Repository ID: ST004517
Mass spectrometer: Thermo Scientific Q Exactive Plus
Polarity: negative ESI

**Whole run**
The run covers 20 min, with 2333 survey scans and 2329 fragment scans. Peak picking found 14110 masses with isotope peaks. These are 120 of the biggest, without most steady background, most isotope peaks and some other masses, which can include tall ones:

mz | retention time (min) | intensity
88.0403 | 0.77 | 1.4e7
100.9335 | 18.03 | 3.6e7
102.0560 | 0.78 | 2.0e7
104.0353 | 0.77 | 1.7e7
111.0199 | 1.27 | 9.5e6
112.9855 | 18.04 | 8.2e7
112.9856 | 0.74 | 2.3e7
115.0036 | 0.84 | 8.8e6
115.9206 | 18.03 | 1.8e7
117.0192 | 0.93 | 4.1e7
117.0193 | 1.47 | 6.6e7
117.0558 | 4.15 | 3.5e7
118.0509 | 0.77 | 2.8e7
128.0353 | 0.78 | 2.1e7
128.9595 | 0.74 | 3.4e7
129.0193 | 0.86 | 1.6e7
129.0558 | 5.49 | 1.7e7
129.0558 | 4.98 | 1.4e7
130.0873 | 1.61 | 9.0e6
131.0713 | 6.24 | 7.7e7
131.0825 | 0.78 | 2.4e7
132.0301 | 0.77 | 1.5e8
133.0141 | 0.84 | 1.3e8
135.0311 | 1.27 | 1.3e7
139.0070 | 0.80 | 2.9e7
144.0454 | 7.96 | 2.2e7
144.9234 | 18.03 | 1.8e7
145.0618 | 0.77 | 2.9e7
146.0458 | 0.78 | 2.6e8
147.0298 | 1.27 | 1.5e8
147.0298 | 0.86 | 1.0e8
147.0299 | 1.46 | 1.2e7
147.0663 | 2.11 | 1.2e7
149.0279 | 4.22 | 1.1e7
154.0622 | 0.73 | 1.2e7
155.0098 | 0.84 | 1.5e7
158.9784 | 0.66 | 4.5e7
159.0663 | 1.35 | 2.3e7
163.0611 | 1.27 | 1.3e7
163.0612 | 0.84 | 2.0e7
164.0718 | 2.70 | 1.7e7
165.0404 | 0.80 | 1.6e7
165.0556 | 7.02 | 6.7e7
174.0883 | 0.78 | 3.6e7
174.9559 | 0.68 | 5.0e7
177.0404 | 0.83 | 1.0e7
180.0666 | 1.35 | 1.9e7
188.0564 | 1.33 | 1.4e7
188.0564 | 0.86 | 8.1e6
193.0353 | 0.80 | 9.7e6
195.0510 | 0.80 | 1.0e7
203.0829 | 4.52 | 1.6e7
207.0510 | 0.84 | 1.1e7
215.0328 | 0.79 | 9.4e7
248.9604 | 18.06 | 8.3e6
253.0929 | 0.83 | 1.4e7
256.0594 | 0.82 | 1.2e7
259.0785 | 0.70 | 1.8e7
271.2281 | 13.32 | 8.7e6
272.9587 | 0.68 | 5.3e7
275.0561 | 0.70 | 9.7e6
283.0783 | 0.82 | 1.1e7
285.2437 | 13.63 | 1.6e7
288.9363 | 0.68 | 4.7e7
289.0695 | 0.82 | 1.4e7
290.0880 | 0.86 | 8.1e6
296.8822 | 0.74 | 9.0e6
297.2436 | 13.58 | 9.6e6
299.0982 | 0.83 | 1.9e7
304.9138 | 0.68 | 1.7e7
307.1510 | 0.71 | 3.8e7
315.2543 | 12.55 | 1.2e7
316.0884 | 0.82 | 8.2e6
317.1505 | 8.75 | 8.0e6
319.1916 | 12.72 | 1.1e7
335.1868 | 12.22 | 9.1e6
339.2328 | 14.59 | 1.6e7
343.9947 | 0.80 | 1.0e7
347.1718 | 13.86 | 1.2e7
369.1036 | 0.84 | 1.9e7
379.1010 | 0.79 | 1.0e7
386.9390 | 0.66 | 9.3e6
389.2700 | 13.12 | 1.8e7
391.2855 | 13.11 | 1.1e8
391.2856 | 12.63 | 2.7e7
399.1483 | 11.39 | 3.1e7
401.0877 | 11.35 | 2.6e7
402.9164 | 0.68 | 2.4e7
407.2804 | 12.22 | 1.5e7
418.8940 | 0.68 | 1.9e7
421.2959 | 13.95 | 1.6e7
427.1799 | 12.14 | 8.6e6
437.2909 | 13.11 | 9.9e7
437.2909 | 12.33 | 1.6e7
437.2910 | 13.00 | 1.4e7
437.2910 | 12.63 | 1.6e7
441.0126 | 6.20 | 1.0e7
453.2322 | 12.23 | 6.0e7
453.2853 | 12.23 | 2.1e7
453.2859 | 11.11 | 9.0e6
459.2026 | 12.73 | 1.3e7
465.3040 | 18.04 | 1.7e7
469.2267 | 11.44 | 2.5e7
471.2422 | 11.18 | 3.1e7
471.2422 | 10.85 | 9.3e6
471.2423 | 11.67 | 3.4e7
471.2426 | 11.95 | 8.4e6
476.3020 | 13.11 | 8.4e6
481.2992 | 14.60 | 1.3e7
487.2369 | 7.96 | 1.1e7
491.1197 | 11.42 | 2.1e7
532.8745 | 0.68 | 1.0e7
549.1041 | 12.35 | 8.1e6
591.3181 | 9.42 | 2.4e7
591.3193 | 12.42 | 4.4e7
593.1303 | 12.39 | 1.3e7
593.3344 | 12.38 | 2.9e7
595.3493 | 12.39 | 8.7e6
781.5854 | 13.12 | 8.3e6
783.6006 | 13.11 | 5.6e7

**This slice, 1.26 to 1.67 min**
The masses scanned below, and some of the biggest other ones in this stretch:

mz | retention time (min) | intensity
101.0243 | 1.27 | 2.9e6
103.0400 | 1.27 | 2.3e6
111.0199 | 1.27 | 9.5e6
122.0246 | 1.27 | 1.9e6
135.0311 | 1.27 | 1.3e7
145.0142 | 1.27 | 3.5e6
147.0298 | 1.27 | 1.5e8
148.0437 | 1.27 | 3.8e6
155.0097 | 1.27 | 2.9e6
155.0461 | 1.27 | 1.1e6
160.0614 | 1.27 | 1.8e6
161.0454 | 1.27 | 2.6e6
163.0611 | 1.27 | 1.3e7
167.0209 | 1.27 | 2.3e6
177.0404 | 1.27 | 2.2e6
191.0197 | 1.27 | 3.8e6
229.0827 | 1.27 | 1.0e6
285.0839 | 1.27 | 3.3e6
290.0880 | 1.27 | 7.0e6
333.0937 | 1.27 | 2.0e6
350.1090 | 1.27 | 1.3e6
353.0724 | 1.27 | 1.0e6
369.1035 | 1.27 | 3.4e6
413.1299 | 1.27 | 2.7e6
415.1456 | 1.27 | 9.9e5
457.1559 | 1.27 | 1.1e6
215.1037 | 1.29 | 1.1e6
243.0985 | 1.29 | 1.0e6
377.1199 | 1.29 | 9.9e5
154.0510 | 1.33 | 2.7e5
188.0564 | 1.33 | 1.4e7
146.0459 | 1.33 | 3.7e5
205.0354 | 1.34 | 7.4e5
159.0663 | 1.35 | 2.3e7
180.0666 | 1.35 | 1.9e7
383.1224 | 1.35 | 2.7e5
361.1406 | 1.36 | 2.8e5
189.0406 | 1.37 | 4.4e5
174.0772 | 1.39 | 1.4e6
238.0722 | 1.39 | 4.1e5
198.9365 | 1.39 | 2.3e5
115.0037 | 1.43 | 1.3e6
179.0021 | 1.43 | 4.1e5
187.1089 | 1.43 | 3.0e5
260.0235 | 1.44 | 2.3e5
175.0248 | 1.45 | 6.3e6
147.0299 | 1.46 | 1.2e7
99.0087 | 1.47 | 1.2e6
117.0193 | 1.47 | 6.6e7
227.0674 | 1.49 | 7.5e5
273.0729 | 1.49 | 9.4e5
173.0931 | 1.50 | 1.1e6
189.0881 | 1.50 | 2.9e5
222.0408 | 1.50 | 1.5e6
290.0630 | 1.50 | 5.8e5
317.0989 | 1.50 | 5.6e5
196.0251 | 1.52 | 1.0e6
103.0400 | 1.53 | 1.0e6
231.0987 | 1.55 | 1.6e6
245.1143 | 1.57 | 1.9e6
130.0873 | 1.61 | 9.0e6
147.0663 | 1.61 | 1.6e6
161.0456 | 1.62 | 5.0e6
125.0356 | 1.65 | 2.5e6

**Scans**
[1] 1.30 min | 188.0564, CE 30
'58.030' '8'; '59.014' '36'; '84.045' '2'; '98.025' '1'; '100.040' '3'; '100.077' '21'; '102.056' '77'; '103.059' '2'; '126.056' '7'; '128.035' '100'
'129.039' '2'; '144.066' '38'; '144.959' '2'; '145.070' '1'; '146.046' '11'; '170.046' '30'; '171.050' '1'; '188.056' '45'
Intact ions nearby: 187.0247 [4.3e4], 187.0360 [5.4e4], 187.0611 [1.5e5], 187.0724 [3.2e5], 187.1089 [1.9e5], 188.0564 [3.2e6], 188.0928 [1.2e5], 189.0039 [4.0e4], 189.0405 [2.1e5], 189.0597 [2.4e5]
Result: N-acetyl-dl-glutamic acid, C7H11NO5, [M-H]-, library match (level 2). SMILES CC(=O)NC(CCC(=O)O)C(=O)O.
Annotated peaks:
188.056 C7H10NO5- precursor
170.046 C7H8NO4-
146.046 C5H8NO4-
144.066 C6H10NO3-
128.035 C5H6NO3- (piece *CC(NC(C)=O)C(=O)O)
126.056 C6H8NO2-
102.056 C4H8NO2-
100.077 C5H10NO-
100.040 C4H6NO2-
84.045 C4H6NO-
59.014 C2H3O2- acetate or sugar cross-ring ion
58.030 C2H4NO-

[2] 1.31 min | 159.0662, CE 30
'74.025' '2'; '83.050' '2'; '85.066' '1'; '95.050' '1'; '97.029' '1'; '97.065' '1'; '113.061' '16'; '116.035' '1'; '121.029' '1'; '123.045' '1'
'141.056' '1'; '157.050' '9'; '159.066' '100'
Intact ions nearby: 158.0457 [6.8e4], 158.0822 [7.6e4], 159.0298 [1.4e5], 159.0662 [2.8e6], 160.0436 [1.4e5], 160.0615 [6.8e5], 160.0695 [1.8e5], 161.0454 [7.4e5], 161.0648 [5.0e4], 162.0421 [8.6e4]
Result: Composition C7H11O4-; not identified further.
Annotated peaks:
159.066 C7H11O4- precursor
141.056 C7H9O3-
123.045 C7H7O2-
113.061 C6H9O2-
97.065 C6H9O-
97.029 C5H5O2-
95.050 C6H7O-
85.066 C5H9O-
83.050 C5H7O-

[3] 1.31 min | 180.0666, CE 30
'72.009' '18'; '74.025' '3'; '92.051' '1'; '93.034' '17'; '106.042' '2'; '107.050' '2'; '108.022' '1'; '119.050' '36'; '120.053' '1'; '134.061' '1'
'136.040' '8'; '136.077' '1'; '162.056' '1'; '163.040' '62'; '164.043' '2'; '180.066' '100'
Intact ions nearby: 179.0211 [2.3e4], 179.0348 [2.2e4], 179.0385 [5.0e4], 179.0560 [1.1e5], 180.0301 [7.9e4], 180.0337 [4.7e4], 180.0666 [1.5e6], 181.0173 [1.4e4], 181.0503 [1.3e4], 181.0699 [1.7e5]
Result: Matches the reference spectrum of Tyrosine. Formula C9H11NO3, ion [M-H]-, structure NC(Cc1ccc(O)cc1)C(=O)O.
Annotated peaks:
180.066 C9H10NO3- precursor
163.040 C9H7O3-
162.056 C9H8NO2-
136.077 C8H10NO-
134.061 C8H8NO-
119.050 C8H7O-
107.050 C7H7O- (piece *Cc1ccc(O)cc1)
93.034 C6H5O- (piece *c1ccc(O)cc1)
74.025 C2H4NO2- glycinate
72.009 C2H2NO2-

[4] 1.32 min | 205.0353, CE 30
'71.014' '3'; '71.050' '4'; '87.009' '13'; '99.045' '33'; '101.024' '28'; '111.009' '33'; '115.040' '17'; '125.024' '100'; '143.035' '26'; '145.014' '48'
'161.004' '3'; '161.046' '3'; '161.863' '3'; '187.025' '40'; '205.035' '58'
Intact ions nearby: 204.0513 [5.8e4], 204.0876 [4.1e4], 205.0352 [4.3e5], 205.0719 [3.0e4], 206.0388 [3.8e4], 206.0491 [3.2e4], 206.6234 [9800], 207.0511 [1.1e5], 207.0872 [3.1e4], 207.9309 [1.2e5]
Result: Composition C7H9O7-; not identified further.
Annotated peaks:
205.035 C7H9O7- precursor
187.025 C7H7O6-
145.014 C5H5O5-
143.035 C6H7O4-
125.024 C6H5O3-
115.040 C5H7O3-
111.009 C5H3O3-
101.024 C4H5O3-
99.045 C5H7O2-
87.009 C3H3O3-
71.050 C4H7O-

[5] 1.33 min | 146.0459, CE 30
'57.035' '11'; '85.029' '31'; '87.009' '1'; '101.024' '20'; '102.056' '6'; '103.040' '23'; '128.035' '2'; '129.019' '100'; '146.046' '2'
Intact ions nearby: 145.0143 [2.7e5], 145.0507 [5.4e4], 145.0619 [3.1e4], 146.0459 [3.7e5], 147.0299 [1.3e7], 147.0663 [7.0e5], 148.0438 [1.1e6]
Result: Composition C5H8NO4-; not identified further.
Annotated peaks:
146.046 C5H8NO4- precursor
129.019 C5H5O4-
103.040 C4H7O3-
102.056 C4H8NO2-
101.024 C4H5O3-
85.029 C4H5O2-
57.035 C3H5O-

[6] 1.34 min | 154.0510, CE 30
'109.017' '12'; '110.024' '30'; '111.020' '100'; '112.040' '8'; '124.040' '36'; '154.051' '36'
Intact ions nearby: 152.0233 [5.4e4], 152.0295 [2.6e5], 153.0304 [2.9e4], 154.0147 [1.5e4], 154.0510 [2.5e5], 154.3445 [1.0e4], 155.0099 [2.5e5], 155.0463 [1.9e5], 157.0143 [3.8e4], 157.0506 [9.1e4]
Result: Likely formula C7H9NO3 ([M-H]-, ion C7H8NO3-).

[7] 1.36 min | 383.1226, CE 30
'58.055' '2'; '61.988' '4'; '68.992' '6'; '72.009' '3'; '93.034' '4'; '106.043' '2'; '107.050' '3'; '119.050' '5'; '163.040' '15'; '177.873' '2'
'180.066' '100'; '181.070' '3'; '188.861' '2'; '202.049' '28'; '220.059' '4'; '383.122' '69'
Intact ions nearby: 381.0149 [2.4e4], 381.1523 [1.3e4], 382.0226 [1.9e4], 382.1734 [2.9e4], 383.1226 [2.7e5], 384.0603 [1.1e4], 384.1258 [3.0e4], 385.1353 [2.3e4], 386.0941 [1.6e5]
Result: Elutes with scan 3, and the two masses fit one molecule, C9H11NO3, as [M-H]- there and [2M+Na-2H]- here. So this ion is probably C18H20N2NaO6-.
Annotated peaks:
383.122 C18H20N2NaO6- precursor
202.049 C9H9NNaO3-
180.066 C9H10NO3-
163.040 C9H7O3-
119.050 C8H7O-

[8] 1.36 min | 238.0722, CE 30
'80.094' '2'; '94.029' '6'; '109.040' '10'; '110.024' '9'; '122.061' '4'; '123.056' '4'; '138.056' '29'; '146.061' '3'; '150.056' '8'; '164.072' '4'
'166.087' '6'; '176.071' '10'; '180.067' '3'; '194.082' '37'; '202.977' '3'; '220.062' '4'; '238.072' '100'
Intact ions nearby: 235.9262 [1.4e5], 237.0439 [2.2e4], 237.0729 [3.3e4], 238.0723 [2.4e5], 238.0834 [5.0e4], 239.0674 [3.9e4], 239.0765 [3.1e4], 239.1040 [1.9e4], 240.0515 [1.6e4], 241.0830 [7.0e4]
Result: Likely formula C11H13NO5 ([M-H]-, ion C11H12NO5-).
Annotated peaks:
238.072 C11H12NO5- precursor
220.062 C11H10NO4-
194.082 C10H12NO3-
180.067 C9H10NO3-
176.071 C10H10NO2-
166.087 C9H12NO2-
164.072 C9H10NO2-
150.056 C8H8NO2-
146.061 C9H8NO-
138.056 C7H8NO2-
122.061 C7H8NO-
110.024 C5H4NO2-
94.029 C5H4NO-

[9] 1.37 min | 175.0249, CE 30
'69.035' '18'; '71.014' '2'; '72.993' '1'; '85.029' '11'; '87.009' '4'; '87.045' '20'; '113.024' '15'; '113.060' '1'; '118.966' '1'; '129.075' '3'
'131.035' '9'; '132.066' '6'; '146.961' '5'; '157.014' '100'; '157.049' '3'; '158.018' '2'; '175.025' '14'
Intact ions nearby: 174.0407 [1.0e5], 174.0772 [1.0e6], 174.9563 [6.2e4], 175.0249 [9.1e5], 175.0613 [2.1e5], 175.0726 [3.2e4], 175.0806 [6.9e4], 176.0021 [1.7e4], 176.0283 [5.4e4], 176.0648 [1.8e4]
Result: [M-H]-, C6H8O6, O=C(O)CC(CC(=O)O)C(=O)O, Tricarballylic acid [level 2] Isomers are not excluded.
Annotated peaks:
175.025 C6H7O6- precursor
157.014 C6H5O5-
131.035 C5H7O4-
113.024 C5H5O3-
87.045 C4H7O2-
85.029 C4H5O2-
71.014 C3H3O2-
69.035 C4H5O-

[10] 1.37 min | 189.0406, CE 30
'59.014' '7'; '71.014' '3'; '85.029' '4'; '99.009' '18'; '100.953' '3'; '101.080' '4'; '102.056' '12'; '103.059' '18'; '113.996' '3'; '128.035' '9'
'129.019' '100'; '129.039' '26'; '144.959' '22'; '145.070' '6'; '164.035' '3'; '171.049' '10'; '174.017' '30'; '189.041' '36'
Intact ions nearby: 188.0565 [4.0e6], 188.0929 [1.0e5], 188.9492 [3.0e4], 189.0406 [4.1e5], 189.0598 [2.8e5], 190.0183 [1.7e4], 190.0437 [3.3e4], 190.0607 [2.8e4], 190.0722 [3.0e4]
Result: Composition C7H9O6-; not identified further.
Annotated peaks:
189.041 C7H9O6- precursor
174.017 C6H6O6-•
129.019 C5H5O4-
99.009 C4H3O3-
85.029 C4H5O2-
59.014 C2H3O2-

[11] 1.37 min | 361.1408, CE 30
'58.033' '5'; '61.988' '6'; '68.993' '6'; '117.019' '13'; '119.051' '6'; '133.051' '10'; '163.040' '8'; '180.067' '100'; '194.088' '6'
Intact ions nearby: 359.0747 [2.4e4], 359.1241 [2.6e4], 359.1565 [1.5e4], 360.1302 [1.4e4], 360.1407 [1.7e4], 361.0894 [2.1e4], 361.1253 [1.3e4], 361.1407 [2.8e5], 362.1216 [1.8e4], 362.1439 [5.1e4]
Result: Comes out with scan 3, and the two masses fit one molecule, C9H11NO3, as [M-H]- there and [2M-H]- here. So this ion is probably C18H21N2O6-.
Annotated peaks:
180.067 C9H10NO3-
163.040 C9H7O3-
133.051 C5H9O4-
119.051 C8H7O-
117.019 C4H5O4-

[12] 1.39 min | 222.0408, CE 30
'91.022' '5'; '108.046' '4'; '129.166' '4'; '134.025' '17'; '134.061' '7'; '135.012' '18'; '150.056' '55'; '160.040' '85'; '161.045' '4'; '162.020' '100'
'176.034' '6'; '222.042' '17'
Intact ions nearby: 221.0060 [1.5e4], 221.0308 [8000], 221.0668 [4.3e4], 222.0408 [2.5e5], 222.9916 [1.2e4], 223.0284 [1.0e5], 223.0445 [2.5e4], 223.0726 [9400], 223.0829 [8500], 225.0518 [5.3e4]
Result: Composition C10H8NO5-; not identified further.
Annotated peaks:
222.042 C10H8NO5- precursor
176.034 C9H6NO3-
160.040 C9H6NO2-
150.056 C8H8NO2-
134.061 C8H8NO-
134.025 C7H4NO2-
108.046 C6H6NO-

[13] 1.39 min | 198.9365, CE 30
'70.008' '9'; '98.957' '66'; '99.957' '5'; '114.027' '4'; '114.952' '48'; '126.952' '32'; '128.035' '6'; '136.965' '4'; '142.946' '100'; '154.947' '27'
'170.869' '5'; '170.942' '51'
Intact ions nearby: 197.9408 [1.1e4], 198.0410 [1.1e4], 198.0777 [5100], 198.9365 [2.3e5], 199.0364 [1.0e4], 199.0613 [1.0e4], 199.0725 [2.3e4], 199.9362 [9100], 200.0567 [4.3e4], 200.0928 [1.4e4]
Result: Likely inorganic or metal-containing ion.

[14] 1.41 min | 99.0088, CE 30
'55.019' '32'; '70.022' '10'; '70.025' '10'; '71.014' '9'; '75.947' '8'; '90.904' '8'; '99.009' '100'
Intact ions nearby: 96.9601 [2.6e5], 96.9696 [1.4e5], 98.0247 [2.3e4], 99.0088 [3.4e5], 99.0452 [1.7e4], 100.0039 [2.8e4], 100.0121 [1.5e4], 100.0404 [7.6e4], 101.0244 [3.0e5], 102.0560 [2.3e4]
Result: Likely formula C4H4O3 ([M-H]-, ion C4H3O3-).
Possible structures for C4H4O3 [M-H]- (probability):
Succinic anhydride, O=C1CCC(=O)O1: 0.31
3-acetyloxiran-2-one, CC(=O)C1OC1=O: 0.07
2-hydroxyfuran-3-one, O=C1C=COC1O: 0.04
not listed: 0.58
Annotated peaks:
99.009 C4H3O3- precursor
71.014 C3H3O2-
55.019 C3H3O-

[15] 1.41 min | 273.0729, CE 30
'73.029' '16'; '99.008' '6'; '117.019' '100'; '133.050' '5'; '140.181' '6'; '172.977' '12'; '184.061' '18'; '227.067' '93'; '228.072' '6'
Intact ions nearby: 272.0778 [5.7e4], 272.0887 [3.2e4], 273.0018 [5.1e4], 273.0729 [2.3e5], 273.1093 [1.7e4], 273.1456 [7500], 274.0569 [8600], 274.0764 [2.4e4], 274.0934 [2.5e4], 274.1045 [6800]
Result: Composition C10H13N2O7-; not identified further.
Annotated peaks:
227.067 C9H11N2O5-
184.061 C8H10NO4-
133.050 C5H9O4-
117.019 C4H5O4-
99.008 C4H3O3-
73.029 C3H5O2-

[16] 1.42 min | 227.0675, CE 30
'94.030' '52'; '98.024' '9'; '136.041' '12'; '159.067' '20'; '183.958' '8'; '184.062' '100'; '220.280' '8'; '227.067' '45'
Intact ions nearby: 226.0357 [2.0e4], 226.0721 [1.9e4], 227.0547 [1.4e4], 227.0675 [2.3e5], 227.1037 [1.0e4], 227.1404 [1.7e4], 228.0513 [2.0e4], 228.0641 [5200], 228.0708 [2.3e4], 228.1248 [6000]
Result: Elutes with scan 15, and the two masses fit one molecule, C9H12N2O5, as [M+HCOO]- there and [M-H]- here. That would make the ion C9H11N2O5-.
Annotated peaks:
227.067 C9H11N2O5- precursor
184.062 C8H10NO4-
159.067 C7H11O4-
136.041 C7H6NO2-
98.024 C4H4NO2-
94.030 C5H4NO-

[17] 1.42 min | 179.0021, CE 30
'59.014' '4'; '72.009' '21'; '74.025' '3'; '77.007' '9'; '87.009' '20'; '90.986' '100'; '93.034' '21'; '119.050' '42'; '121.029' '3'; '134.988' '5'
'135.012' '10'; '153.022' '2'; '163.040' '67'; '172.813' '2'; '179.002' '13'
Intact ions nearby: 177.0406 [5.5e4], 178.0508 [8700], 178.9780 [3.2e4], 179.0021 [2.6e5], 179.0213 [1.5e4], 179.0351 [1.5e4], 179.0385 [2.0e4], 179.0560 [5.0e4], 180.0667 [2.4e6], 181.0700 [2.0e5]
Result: Likely formula C5H8O5S ([M-H]-, ion C5H7O5S-). Some main peaks are unassigned, so the spectrum may be mixed.

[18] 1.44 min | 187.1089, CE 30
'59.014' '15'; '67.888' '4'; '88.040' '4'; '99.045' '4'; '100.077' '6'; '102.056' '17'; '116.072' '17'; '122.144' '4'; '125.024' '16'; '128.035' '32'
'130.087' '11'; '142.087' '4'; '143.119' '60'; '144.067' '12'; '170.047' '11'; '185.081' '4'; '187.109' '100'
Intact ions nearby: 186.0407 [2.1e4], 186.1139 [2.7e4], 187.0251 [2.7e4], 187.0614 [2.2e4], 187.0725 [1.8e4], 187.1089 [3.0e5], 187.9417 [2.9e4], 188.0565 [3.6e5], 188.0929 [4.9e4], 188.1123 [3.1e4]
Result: Composition C8H15N2O3-; not identified further. May be an in-source fragment.
Annotated peaks:
187.109 C8H15N2O3- precursor
144.067 C6H10NO3-
143.119 C7H15N2O-
142.087 C7H12NO2-
130.087 C6H12NO2-
128.035 C5H6NO3-
116.072 C5H10NO2-
102.056 C4H8NO2-
100.077 C5H10NO-
99.045 C5H7O2-
88.040 C3H6NO2-
59.014 C2H3O2-

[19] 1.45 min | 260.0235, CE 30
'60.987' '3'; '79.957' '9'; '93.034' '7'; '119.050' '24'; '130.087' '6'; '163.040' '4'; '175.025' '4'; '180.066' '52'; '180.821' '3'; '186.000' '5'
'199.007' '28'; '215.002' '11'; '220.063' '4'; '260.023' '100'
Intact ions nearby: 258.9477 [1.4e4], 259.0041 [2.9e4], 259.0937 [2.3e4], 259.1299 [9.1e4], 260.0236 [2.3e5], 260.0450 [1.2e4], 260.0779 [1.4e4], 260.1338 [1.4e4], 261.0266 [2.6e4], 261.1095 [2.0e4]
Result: Composition C9H10NO6S-; not identified further.
Annotated peaks:
260.023 C9H10NO6S- precursor
215.002 C8H7O5S-
199.007 C8H7O4S-
180.066 C9H10NO3-
175.025 C6H7O6-
163.040 C9H7O3-
119.050 C8H7O-
93.034 C6H5O-

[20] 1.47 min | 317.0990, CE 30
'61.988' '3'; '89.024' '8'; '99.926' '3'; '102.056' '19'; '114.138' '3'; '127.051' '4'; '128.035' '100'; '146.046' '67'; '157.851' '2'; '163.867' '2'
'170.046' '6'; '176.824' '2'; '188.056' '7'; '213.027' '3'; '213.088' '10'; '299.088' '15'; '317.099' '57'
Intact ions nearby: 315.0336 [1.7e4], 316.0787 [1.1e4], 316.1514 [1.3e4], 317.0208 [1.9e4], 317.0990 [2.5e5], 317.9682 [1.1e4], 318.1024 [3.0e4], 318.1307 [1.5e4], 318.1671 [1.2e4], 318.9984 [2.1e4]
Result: Likely formula C12H18N2O8 ([M-H]-, ion C12H17N2O8-).
Possible structures for C12H18N2O8 [M-H]- (probability):
CC(=O)NC(CCC(=O)NC(CCC(=O)O)C(=O)O)C(=O)O (in silico): 0.14
CC(=O)NC(CCC(=O)O)C(=O)NC(CCC(=O)O)C(=O)O: 0.09
not listed: 0.77
Annotated peaks:
317.099 C12H17N2O8- precursor
299.088 C12H15N2O7-
213.088 C9H13N2O4-
188.056 C7H10NO5-
170.046 C7H8NO4-
146.046 C5H8NO4-
128.035 C5H6NO3-
127.051 C5H7N2O2-
102.056 C4H8NO2-
89.024 C3H5O3-

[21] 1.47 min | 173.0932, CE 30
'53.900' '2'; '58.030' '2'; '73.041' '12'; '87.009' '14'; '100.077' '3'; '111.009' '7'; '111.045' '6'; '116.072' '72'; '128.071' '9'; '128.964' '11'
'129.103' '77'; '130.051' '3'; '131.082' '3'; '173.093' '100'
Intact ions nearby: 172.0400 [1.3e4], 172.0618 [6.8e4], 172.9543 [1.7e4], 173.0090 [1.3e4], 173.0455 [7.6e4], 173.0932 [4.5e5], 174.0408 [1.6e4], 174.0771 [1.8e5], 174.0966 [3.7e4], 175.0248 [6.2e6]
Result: Composition C7H13N2O3-; not identified further.
Annotated peaks:
173.093 C7H13N2O3- precursor
131.082 C5H11N2O2-
130.051 C5H8NO3-
129.103 C6H13N2O-
128.071 C6H10NO2-
116.072 C5H10NO2-
111.045 C6H7O2-
100.077 C5H10NO-
87.009 C3H3O3-
73.041 C2H5N2O-

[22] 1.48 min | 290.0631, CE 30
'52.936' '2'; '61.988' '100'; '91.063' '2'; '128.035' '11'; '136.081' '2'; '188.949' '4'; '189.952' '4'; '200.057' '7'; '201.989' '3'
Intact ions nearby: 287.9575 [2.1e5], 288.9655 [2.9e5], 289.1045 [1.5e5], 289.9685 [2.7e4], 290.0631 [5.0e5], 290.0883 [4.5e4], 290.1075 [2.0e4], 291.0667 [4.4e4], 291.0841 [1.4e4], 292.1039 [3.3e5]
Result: Elutes with scan 15, and the two masses fit one molecule, C9H12N2O5, as [M+HCOO]- there and [M+NO3]- here. That would make the ion C9H12N3O8-.
Annotated peaks:
200.057 C8H10NO5-
128.035 C5H6NO3-

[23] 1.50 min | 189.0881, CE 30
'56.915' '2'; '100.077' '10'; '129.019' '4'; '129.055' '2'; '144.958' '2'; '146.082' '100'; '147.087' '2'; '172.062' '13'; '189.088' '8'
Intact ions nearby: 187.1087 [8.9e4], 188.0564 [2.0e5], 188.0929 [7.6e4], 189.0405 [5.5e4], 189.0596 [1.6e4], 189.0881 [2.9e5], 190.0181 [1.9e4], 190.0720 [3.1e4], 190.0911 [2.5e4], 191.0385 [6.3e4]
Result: Likely formula C7H14N2O4 ([M-H]-, ion C7H13N2O4-).
Annotated peaks:
189.088 C7H13N2O4- precursor
172.062 C7H10NO4-
146.082 C6H12NO3-
129.019 C5H5O4-
100.077 C5H10NO-

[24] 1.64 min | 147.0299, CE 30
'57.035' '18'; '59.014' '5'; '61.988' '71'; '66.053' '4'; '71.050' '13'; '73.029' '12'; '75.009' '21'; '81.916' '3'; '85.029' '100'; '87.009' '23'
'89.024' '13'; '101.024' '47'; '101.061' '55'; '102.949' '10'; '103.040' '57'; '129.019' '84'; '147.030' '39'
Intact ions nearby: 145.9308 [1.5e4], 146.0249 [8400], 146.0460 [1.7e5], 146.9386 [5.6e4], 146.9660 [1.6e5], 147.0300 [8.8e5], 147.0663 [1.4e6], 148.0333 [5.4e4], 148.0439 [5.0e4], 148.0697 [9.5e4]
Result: Composition C5H7O5-; not identified further. Class: Hydroxy acids and derivatives.
Annotated peaks:
147.030 C5H7O5- precursor
129.019 C5H5O4-
103.040 C4H7O3-
101.024 C4H5O3-
89.024 C3H5O3-
87.009 C3H3O3-
85.029 C4H5O2-
75.009 C2H3O3-
73.029 C3H5O2-
59.014 C2H3O2-
57.035 C3H5O-

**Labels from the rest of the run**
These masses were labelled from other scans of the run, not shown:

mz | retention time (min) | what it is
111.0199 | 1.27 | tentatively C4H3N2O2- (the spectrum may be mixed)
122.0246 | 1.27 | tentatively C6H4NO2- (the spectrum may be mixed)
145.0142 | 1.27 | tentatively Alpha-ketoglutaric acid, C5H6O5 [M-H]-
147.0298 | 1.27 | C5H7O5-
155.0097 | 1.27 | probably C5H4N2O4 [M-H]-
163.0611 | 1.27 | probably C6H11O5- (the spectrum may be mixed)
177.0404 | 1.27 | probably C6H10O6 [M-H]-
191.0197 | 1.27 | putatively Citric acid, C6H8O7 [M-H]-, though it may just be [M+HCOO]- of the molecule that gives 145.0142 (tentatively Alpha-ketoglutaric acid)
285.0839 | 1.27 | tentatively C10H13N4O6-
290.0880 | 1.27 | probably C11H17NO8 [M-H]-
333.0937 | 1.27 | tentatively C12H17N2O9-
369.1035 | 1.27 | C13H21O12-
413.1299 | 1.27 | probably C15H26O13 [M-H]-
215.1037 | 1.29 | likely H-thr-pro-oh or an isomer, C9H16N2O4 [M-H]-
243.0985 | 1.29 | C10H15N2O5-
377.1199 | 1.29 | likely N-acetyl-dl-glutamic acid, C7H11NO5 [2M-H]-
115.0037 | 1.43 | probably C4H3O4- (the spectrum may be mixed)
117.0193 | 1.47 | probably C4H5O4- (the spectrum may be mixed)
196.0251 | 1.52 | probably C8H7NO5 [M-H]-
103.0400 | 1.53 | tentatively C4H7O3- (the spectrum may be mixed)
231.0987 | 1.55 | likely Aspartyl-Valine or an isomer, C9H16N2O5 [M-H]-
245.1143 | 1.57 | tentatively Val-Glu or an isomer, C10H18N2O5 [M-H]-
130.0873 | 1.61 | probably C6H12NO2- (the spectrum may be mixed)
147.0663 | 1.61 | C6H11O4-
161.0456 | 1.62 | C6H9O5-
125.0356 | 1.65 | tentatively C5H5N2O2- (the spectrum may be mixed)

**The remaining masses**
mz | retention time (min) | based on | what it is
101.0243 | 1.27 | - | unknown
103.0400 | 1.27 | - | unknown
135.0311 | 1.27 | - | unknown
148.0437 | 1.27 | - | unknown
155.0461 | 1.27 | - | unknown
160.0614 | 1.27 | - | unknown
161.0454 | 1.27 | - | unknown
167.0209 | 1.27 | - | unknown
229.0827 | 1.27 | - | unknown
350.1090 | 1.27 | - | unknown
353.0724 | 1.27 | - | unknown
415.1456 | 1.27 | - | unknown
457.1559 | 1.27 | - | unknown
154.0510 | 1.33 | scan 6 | probably C7H9NO3 [M-H]-
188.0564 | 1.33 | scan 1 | putatively N-acetyl-dl-glutamic acid, C7H11NO5 [M-H]-
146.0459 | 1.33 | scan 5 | C5H8NO4-
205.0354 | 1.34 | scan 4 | C7H9O7-
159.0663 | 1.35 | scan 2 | C7H11O4-
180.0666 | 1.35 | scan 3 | putatively Tyrosine, C9H11NO3 [M-H]-
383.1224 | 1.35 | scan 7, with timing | probably [2M+Na-2H]- of the molecule that gives 180.0666 (putatively Tyrosine)
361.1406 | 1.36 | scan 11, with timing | probably [2M-H]- of the molecule that gives 180.0666 (putatively Tyrosine)
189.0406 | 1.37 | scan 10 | C7H9O6-
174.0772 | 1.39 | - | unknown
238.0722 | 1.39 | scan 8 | probably C11H13NO5 [M-H]-
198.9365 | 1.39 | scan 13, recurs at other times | probably an inorganic or metal-containing ion (perhaps background, or a peak's tail)
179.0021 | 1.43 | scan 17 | probably C5H8O5S [M-H]- (the spectrum may be mixed)
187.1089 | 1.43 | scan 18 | C8H15N2O3-
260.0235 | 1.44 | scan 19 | C9H10NO6S-
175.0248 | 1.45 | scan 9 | putatively Tricarballylic acid, C6H8O6 [M-H]-
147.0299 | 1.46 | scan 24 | C5H7O5-
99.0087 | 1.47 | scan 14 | probably C4H4O3 [M-H]-
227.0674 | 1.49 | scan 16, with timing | probably [M-H]- of the molecule that gives 273.0729 (C9H12N2O5)
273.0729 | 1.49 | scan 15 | C10H13N2O7-, which with 227.0674 and 290.0630 fits [M+HCOO]- of C9H12N2O5
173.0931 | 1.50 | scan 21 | C7H13N2O3-
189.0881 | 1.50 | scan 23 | probably C7H14N2O4 [M-H]-
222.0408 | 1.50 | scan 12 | C10H8NO5-
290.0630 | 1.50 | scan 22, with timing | probably [M+NO3]- of the molecule that gives 273.0729 (C9H12N2O5)
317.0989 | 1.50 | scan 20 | probably C12H18N2O8 [M-H]-

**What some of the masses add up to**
- At 1.35 min, 3 masses probably come from one molecule, putatively Tyrosine (C9H11NO3): 180.0666 [M-H]-, 361.1406 [2M-H]- and 383.1224 [2M+Na-2H]-.
- At 1.49 min, 3 masses probably come from one molecule, C9H12N2O5: 273.0729 [M+HCOO]-, 227.0674 [M-H]- and 290.0630 [M+NO3]-.